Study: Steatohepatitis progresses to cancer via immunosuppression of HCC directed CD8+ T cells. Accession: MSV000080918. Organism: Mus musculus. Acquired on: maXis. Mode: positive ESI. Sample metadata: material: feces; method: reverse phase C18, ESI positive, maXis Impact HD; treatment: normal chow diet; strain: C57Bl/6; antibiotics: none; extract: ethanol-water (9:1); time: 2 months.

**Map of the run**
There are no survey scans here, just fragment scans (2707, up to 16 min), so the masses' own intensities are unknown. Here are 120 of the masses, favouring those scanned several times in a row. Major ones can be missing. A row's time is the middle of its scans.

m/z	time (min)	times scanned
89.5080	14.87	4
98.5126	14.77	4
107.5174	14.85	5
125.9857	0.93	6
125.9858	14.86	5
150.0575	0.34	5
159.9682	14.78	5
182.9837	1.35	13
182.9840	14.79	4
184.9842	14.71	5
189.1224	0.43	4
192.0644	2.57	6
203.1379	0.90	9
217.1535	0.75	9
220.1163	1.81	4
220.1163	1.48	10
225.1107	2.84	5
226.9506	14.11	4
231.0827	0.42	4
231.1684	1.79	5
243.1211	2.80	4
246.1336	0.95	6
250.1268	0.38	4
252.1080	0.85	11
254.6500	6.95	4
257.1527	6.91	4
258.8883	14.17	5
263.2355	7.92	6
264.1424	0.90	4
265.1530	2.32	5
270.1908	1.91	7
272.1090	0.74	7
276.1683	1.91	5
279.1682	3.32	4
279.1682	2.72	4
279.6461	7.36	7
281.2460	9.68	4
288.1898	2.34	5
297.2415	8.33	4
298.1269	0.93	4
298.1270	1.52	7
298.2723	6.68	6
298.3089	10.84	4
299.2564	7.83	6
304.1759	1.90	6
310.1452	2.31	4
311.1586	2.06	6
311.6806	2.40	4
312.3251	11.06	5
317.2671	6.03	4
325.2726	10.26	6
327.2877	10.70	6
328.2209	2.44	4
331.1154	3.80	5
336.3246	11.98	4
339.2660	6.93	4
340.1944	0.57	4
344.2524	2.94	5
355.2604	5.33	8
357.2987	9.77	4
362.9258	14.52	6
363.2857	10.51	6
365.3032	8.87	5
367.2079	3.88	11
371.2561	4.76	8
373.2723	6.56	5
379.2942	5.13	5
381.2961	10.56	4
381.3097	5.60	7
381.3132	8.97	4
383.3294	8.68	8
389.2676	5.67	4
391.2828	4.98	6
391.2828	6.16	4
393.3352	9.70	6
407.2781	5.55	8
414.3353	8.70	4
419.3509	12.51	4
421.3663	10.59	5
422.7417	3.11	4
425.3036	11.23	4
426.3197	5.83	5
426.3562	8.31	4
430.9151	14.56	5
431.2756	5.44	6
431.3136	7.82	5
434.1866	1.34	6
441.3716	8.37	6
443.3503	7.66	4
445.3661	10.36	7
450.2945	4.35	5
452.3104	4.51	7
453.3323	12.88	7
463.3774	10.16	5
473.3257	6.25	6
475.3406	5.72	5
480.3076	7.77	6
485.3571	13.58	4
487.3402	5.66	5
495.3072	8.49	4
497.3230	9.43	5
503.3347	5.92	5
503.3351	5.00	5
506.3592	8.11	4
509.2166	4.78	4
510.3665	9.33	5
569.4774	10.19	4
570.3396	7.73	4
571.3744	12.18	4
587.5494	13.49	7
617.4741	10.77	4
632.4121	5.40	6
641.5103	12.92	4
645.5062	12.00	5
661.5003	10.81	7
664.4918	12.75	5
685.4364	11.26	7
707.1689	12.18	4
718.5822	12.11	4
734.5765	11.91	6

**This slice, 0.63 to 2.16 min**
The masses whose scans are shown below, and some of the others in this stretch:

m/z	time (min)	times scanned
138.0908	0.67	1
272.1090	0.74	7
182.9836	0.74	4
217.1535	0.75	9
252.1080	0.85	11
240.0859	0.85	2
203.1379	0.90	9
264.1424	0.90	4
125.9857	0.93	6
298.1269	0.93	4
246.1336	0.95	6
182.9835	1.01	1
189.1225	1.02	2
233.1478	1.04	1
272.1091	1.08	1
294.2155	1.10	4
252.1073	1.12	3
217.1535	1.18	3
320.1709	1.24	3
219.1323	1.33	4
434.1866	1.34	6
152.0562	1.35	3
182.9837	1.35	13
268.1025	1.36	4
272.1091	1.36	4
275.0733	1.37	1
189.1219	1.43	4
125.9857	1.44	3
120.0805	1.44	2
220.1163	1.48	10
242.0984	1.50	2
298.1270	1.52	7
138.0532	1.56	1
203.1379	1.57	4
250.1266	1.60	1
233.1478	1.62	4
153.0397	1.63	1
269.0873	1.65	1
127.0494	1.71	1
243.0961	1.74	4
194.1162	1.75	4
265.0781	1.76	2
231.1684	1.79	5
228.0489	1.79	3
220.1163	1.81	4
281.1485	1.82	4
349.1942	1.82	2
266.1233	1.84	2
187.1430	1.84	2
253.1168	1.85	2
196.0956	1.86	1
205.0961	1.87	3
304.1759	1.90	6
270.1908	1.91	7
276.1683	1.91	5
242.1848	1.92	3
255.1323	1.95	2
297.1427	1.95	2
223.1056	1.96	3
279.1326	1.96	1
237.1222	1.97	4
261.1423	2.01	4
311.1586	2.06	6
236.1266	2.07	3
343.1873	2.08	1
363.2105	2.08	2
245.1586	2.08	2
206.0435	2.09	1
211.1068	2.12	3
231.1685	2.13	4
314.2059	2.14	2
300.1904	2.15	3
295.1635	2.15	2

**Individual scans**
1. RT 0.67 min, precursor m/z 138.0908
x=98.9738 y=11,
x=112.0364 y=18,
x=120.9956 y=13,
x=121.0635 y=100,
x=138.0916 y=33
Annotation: Ion formula C8H12NO+; adduct and structure open. Confidence 0.96.

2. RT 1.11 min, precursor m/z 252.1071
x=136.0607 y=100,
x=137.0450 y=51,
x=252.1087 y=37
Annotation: C10H14N5O3+; most likely C10H13N5O3 as [M+H]+. No structure assigned. Confidence 0.93.

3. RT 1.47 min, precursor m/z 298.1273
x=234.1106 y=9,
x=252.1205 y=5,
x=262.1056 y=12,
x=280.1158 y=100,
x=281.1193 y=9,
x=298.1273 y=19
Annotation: C14H20NO6+; most likely C14H19NO6 as [M+H]+. No structure assigned. Confidence 0.89. Likely class: Carboxylic acids and derivatives.
Structure candidates for C14H19NO6 [M+H]+, most likely first:
- 24% O=C(O)C(Cc1ccccc1)NCC1(O)OCC(O)C1O
- 19% O=C(O)C(Cc1ccccc1)NCC(=O)C(O)C(O)CO
- 57% none of these

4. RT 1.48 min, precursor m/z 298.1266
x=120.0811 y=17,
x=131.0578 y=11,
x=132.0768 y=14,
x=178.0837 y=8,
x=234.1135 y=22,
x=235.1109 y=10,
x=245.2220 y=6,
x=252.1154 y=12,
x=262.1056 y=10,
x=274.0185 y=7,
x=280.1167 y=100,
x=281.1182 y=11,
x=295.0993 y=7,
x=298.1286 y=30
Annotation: C14H20NO6+; most likely C14H19NO6 as [M+H]+. No structure assigned. Confidence 0.89. Likely class: Carboxylic acids and derivatives.
Structure candidates for C14H19NO6 [M+H]+, most likely first:
- 24% O=C(O)C(Cc1ccccc1)NCC1(O)OCC(O)C1O
- 19% O=C(O)C(Cc1ccccc1)NCC(=O)C(O)C(O)CO
- 57% none of these

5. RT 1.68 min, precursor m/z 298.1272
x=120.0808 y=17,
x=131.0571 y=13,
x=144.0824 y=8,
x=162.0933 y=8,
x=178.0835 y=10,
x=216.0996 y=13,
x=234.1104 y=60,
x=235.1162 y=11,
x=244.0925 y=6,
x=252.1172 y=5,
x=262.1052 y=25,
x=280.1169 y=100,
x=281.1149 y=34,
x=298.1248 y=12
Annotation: C14H20NO6+; most likely C14H19NO6 as [M+H]+. No structure assigned. Confidence 0.93. Likely class: Carboxylic acids and derivatives.
Structure candidates for C14H19NO6 [M+H]+, most likely first:
- 24% O=C(O)C(Cc1ccccc1)NCC1(O)OCC(O)C1O
- 19% O=C(O)C(Cc1ccccc1)NCC(=O)C(O)C(O)CO
- 57% none of these

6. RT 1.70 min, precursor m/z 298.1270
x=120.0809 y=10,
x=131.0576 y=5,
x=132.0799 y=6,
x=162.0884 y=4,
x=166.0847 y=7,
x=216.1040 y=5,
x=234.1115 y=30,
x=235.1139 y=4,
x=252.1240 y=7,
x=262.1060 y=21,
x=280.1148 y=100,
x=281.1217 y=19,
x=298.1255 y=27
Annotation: C14H20NO6+; most likely C14H19NO6 as [M+H]+. No structure assigned. Confidence 0.94. Likely class: Carboxylic acids and derivatives.
Structure candidates for C14H19NO6 [M+H]+, most likely first:
- 24% O=C(O)C(Cc1ccccc1)NCC1(O)OCC(O)C1O
- 19% O=C(O)C(Cc1ccccc1)NCC(=O)C(O)C(O)CO
- 57% none of these

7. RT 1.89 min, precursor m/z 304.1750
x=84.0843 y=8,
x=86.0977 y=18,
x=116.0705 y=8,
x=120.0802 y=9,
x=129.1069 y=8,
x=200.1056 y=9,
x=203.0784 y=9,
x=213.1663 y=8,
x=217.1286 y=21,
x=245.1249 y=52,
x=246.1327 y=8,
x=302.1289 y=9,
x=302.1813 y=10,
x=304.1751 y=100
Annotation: Ion formula C15H22N5O2+; adduct and structure open. A better scan would help confirm this.

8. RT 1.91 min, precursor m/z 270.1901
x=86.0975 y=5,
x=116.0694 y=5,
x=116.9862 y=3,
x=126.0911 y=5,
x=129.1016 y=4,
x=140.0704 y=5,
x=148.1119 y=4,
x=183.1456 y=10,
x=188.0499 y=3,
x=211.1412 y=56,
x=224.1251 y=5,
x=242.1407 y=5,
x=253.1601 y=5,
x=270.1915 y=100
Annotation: C12H24N5O2+; most likely C12H23N5O2 as [M+H]+. No structure assigned. Confidence 0.82. Likely class: Carboxylic acids and derivatives. A better scan would help confirm this.
Structure candidates for C12H23N5O2 [M+H]+, most likely first:
- 40% cyclo(L-Leu-Arg), CC(C)CC1NC(=O)C(CCCNC(=N)N)NC1=O
- 7% CCC(C)C1NC(=O)C(CCCNC(=N)N)NC1=O (in silico)
- 53% none of these

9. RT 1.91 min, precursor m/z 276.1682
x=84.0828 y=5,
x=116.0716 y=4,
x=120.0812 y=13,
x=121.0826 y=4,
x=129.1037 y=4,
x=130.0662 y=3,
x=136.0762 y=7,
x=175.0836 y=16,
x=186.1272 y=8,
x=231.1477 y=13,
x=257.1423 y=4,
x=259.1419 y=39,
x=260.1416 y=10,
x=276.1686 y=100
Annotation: Best ion formula, uncertain: C15H22N3O2+. Confidence 0.88. Likely class: Carboxylic acids and derivatives. A better scan would help confirm this.
Structure candidates for C15H21N3O2 [M+H]+, most likely first:
- 18% 3-(4-aminobutyl)-6-benzylpiperazine-2,5-dione, NCCCCC1NC(=O)C(Cc2ccccc2)NC1=O
- 5% CC(C)C1(C)N=C(C(N)Cc2ccc(O)cc2)NC1=O
- 77% none of these

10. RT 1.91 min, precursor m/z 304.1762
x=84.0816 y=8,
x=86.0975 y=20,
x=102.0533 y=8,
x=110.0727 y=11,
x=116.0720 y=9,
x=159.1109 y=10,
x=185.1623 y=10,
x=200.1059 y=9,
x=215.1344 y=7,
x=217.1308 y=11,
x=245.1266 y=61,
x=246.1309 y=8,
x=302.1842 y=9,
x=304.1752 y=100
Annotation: Tentatively N=C(N)NCCCC1NC(=O)C(Cc2ccccc2)NC1=O or a related isomer (C15H21N5O2, [M+H]+). Confidence 0.67. Likely class: Carboxylic acids and derivatives. A better scan would help confirm this.

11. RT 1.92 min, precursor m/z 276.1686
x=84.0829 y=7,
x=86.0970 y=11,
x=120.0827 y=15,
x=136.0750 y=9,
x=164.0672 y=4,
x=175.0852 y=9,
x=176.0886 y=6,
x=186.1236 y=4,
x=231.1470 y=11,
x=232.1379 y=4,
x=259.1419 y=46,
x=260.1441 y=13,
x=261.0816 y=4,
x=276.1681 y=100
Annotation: Best ion formula, uncertain: C15H22N3O2+. Confidence 0.58.

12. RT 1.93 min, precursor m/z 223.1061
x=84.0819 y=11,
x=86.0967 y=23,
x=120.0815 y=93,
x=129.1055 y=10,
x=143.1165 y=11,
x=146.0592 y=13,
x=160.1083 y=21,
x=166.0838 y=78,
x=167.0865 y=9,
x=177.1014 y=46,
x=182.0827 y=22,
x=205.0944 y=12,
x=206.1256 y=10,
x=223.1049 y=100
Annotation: [M+H]+ of C11H14N2O3; probably Glycyl-phenylalanine, NCC(=O)NC(Cc1ccccc1)C(=O)O or a near isomer. Confidence 0.86. Likely class: Carboxylic acids and derivatives. A better scan would help confirm this.

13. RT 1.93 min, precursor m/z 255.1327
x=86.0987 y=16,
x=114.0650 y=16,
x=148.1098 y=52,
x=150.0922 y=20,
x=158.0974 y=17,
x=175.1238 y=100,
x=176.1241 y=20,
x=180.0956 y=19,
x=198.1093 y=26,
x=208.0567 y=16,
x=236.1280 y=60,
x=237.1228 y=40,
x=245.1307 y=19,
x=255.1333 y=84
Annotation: Best ion formula, uncertain: C12H19N2O4+. Another ion of the same compound would help confirm this.

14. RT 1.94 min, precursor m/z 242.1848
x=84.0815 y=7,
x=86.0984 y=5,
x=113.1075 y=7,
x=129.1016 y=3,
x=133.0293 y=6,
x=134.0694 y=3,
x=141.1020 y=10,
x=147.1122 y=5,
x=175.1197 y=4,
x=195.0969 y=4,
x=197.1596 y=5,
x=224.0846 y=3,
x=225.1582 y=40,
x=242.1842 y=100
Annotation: Best ion formula, uncertain: C12H24N3O2+. Confidence 0.58.

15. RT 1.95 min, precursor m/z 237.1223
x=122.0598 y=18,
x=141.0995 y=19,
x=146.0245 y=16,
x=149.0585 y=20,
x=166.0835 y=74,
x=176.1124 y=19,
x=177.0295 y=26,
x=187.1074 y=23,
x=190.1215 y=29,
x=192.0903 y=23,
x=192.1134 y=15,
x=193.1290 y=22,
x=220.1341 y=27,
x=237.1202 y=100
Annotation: Ion formula C12H17N2O3+; adduct and structure open. A better scan would help confirm this.

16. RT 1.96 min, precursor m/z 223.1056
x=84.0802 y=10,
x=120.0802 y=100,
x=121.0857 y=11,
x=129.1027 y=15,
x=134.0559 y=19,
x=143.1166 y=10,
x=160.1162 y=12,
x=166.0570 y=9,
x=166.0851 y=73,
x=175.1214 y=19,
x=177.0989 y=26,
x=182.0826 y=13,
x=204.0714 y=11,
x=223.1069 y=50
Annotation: Tentatively Glycyl-phenylalanine, NCC(=O)NC(Cc1ccccc1)C(=O)O or a related isomer (C11H14N2O3, [M+H]+). Confidence 0.57. Likely class: Carboxylic acids and derivatives.

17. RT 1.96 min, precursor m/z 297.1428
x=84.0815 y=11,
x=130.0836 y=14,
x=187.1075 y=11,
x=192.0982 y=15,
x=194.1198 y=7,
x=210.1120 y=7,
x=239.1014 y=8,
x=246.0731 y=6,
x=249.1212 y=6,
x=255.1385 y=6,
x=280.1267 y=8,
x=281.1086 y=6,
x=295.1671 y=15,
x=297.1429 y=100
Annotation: Small ions: 84.0815 C5H10N+. Possible markers: 84.0815 (lysine or pipecolate immonium).

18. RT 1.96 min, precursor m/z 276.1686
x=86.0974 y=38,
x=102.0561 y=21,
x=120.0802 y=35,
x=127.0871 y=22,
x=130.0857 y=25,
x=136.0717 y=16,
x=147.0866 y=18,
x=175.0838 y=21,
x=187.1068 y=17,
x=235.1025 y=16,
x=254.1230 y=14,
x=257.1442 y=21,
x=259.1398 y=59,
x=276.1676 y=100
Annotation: Best ion formula, uncertain: C15H22N3O2+. A better scan would help confirm this.

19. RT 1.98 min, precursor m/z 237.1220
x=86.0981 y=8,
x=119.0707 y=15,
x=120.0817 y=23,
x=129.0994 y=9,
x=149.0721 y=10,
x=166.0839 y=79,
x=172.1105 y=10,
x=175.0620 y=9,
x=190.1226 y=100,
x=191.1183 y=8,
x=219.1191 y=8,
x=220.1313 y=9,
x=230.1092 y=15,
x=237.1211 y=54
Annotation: Best ion formula, uncertain: C12H17N2O3+.

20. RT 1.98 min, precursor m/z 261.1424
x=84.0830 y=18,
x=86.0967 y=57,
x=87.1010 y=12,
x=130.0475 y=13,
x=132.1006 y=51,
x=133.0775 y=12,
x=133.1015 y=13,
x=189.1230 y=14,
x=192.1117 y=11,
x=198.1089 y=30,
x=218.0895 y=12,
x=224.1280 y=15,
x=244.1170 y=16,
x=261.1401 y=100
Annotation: Precursor loses NH3 to 244.1170, C5H7NO3 to 132.1006. Small ions: 86.0967 C5H12N+. Possible markers: 86.0967 (leucine or isoleucine immonium).

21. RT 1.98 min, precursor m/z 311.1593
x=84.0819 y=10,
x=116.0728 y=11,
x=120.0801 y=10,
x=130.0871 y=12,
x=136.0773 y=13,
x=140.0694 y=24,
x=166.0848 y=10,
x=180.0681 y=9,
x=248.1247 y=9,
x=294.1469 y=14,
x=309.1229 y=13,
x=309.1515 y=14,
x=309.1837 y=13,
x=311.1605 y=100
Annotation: Best ion formula, uncertain: C15H23N2O5+. A better scan would help confirm this.

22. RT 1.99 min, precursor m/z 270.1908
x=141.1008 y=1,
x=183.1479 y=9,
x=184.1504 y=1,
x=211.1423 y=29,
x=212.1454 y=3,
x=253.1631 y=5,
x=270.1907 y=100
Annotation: Tentatively cyclo(L-Leu-Arg), CC(C)CC1NC(=O)C(CCCNC(=N)N)NC1=O or a related isomer (C12H23N5O2, [M+H]+). Confidence 0.51. Likely class: Carboxylic acids and derivatives.
Structure candidates for C12H23N5O2 [M+H]+, most likely first:
- 36% cyclo(L-Leu-Arg), CC(C)CC1NC(=O)C(CCCNC(=N)N)NC1=O
- 8% CCC(C)C1NC(=O)C(CCCNC(=N)N)NC1=O (in silico)
- 56% none of these

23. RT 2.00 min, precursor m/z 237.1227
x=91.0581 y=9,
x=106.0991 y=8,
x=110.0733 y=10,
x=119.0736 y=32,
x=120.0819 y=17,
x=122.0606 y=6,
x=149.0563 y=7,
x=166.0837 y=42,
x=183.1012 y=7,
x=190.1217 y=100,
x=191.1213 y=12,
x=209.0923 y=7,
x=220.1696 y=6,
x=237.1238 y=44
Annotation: C12H17N2O3+; most likely C12H16N2O3 as [M+H]+. No structure assigned.

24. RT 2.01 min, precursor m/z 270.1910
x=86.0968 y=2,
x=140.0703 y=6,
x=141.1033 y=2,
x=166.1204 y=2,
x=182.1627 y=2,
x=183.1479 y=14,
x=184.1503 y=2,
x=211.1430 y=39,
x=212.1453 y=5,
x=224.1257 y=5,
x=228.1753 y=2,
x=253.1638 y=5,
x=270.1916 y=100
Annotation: C12H24N5O2+; most likely C12H23N5O2 as [M+H]+. No structure assigned. Confidence 0.71.
Structure candidates for C12H23N5O2 [M+H]+, most likely first:
- 40% cyclo(L-Leu-Arg), CC(C)CC1NC(=O)C(CCCNC(=N)N)NC1=O
- 4% CCC(C)C1NC(=O)C(CCCNC(=N)N)NC1=O (in silico)
- 56% none of these

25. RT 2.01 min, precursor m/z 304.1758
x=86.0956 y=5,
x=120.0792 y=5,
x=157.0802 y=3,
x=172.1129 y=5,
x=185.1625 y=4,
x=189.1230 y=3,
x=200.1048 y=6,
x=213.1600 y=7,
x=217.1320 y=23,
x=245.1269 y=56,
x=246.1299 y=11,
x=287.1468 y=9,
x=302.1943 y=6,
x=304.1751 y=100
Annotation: [M+H]+ of C15H21N5O2; probably N=C(N)NCCCC1NC(=O)C(Cc2ccccc2)NC1=O or a near isomer. Confidence 0.72. Likely class: Carboxylic acids and derivatives.

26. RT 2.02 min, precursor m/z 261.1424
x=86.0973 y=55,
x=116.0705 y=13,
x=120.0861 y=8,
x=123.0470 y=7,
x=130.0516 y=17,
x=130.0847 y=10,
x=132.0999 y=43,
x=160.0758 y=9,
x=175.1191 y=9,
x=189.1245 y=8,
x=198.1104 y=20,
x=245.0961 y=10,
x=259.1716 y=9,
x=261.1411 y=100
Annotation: Best ion formula, uncertain: C11H21N2O5+. Confidence 0.63. Likely class: Carboxylic acids and derivatives.
Structure candidates for C11H20N2O5 [M+H]+, most likely first:
- 19% gamma-Glu-Ile, CCC(C)C(NC(=O)CCC(N)C(=O)O)C(=O)O
- 9% 2-[[(4S)-4-amino-4-carboxybutanoyl]amino]hexanoic acid, CCCCC(NC(=O)CCC(N)C(=O)O)C(=O)O
- 7% gamma-Glutamylleucine, CC(C)CC(NC(=O)CCC(N)C(=O)O)C(=O)O
- 65% none of these

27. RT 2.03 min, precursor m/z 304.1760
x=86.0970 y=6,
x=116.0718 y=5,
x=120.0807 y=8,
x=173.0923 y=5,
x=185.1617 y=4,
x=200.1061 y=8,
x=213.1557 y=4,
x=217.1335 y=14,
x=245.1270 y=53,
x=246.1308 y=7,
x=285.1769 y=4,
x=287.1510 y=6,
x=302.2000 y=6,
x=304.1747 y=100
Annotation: [M+H]+ of C15H21N5O2; probably N=C(N)NCCCC1NC(=O)C(Cc2ccccc2)NC1=O or a near isomer. Confidence 0.71. Likely class: Carboxylic acids and derivatives. A better scan would help confirm this.

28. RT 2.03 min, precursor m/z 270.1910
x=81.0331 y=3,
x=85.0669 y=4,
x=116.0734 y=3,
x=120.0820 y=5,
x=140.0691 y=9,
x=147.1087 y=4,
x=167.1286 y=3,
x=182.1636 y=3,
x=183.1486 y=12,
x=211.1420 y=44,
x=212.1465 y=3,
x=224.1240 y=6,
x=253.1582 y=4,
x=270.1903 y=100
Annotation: Best ion formula, uncertain: C12H24N5O2+. A better scan would help confirm this. Confidence 0.72.
Structure candidates for C12H23N5O2 [M+H]+, most likely first:
- 25% cyclo(L-Leu-Arg), CC(C)CC1NC(=O)C(CCCNC(=N)N)NC1=O
- 3% CCC(C)C1NC(=O)C(CCCNC(=N)N)NC1=O (in silico)
- 72% none of these

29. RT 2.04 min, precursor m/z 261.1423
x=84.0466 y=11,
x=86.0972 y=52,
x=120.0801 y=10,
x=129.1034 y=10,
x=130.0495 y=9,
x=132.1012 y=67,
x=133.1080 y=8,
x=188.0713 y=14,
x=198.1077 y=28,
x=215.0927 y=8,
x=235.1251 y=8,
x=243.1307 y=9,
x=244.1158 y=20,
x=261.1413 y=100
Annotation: Tentatively gamma-Glutamylleucine, CC(C)CC(NC(=O)CCC(N)C(=O)O)C(=O)O or a related isomer (C11H20N2O5, [M+H]+). Confidence 0.58. Likely class: Carboxylic acids and derivatives.
Structure candidates for C11H20N2O5 [M+H]+, most likely first:
- 41% gamma-Glutamylleucine, CC(C)CC(NC(=O)CCC(N)C(=O)O)C(=O)O
- 22% gamma-Glu-Ile, CCC(C)C(NC(=O)CCC(N)C(=O)O)C(=O)O
- 5% Glu-Leu, CC(C)CC(NC(=O)C(N)CCC(=O)O)C(=O)O
- 4% 2-[[(4S)-4-amino-4-carboxybutanoyl]amino]hexanoic acid, CCCCC(NC(=O)CCC(N)C(=O)O)C(=O)O
- 28% none of these

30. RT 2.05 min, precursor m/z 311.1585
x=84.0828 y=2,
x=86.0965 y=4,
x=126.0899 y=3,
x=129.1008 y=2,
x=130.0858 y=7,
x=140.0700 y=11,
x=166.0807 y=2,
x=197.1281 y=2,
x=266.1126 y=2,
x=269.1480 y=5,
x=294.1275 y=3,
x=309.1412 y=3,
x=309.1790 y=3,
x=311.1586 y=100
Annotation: Best ion formula, uncertain: C15H23N2O5+. A better scan would help confirm this. Confidence 0.65.

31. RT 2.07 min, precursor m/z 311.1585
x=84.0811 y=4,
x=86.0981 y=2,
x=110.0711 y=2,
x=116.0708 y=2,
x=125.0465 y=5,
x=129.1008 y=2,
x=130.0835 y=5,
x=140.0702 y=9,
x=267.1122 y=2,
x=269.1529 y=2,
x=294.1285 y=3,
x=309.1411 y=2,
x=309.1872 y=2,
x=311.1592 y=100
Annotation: Best ion formula, uncertain: C15H23N2O5+. A better scan would help confirm this. Confidence 0.65.

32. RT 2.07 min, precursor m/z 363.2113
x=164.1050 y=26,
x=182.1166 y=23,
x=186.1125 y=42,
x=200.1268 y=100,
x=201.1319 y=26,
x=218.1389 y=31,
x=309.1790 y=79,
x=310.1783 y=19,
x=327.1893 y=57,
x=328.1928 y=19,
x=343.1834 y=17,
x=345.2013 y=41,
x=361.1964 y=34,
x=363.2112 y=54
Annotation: Best ion formula, uncertain: C16H31N2O7+. A better scan would help confirm this. Confidence 0.70.

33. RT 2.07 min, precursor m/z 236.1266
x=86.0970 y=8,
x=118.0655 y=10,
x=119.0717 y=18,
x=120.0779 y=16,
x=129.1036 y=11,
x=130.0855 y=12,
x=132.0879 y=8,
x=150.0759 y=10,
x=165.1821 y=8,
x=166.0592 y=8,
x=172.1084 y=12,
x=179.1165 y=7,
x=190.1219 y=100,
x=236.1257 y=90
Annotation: C13H18NO3+; most likely C13H17NO3 as [M+H]+. No structure assigned. Confidence 0.84.

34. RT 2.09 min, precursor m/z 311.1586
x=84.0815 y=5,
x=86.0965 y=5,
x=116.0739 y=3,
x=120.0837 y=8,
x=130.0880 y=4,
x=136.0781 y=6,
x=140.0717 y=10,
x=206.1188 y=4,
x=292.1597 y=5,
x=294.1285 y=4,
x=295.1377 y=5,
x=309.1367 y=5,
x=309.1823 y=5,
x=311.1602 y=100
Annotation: Best ion formula, uncertain: C15H23N2O5+. A better scan would help confirm this.

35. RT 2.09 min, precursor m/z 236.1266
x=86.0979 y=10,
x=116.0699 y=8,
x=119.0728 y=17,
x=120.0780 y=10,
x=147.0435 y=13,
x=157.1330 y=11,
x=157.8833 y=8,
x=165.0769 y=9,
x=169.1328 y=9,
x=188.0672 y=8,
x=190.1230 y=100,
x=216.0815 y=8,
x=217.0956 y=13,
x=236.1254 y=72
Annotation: C13H18NO3+; most likely C13H17NO3 as [M+H]+. No structure assigned. Confidence 0.82.

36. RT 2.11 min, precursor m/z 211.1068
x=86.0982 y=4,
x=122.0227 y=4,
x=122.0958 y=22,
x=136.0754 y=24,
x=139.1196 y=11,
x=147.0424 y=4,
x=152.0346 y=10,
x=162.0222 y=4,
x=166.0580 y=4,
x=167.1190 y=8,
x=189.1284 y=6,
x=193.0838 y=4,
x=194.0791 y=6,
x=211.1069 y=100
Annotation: Best ion formula, uncertain: C10H15N2O3+.

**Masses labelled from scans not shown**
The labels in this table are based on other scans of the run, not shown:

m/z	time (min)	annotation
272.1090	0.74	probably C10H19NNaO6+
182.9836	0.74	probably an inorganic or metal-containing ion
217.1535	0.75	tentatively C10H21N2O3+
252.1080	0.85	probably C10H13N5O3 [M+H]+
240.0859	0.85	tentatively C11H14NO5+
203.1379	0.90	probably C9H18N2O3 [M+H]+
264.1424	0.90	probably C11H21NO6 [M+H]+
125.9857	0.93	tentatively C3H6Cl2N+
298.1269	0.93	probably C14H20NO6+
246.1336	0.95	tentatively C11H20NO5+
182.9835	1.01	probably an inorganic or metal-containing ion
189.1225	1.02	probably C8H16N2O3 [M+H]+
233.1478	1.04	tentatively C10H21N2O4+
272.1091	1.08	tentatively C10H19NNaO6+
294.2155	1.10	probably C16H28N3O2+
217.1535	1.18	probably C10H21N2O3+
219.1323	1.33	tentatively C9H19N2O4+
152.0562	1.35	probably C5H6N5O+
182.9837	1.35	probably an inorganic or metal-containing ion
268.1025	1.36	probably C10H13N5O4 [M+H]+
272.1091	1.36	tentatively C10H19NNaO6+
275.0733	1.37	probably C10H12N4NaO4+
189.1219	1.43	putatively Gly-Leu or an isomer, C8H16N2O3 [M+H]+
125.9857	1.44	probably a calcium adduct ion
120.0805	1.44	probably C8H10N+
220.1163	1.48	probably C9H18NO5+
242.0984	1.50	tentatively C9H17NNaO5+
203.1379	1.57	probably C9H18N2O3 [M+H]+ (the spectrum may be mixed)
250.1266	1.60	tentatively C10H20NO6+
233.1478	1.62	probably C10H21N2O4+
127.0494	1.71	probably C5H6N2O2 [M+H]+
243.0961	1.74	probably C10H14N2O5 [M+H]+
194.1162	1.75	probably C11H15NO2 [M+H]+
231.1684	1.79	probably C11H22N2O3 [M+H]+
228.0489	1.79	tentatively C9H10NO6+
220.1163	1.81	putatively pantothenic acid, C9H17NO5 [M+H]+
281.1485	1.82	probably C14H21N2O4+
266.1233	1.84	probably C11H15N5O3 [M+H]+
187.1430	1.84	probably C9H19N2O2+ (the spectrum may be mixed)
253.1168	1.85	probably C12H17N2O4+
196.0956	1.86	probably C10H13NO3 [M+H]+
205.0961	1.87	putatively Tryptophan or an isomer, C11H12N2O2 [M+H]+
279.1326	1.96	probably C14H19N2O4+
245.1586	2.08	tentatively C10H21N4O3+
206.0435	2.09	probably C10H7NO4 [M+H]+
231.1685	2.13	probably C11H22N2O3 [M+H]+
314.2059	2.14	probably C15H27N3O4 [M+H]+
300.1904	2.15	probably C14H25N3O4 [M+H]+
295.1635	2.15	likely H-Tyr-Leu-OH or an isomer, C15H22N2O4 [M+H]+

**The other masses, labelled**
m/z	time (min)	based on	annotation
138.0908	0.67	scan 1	C8H12NO+
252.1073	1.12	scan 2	probably C10H13N5O3 [M+H]+
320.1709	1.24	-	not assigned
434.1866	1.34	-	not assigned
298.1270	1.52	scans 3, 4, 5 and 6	probably C14H19NO6 [M+H]+
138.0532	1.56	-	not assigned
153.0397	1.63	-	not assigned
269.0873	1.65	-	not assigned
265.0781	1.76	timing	probably [M+Na]+ of the molecule that gives 243.0961 (C10H14N2O5)
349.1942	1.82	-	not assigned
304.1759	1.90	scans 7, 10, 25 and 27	likely N=C(N)NCCCC1NC(=O)C(Cc2ccccc2)NC1=O or an isomer, C15H21N5O2 [M+H]+
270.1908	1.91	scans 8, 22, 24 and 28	tentatively cyclo(L-Leu-Arg) or an isomer, C12H23N5O2 [M+H]+
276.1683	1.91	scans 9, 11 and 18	tentatively C15H22N3O2+
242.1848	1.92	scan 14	tentatively C12H24N3O2+
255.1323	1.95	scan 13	tentatively C12H19N2O4+
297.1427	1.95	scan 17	not assigned
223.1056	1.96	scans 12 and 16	likely Glycyl-phenylalanine or an isomer, C11H14N2O3 [M+H]+
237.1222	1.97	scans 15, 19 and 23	probably C12H16N2O3 [M+H]+
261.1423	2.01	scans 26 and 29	tentatively gamma-Glutamylleucine or an isomer, C11H20N2O5 [M+H]+
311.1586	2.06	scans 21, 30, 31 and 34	tentatively C15H23N2O5+
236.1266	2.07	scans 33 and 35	probably C13H17NO3 [M+H]+
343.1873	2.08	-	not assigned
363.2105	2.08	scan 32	tentatively C16H31N2O7+
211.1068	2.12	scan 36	tentatively C10H15N2O3+

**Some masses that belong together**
- At 1.74 min, 2 masses probably come from one molecule, C10H14N2O5: 243.0961 [M+H]+ and 265.0781 [M+Na]+.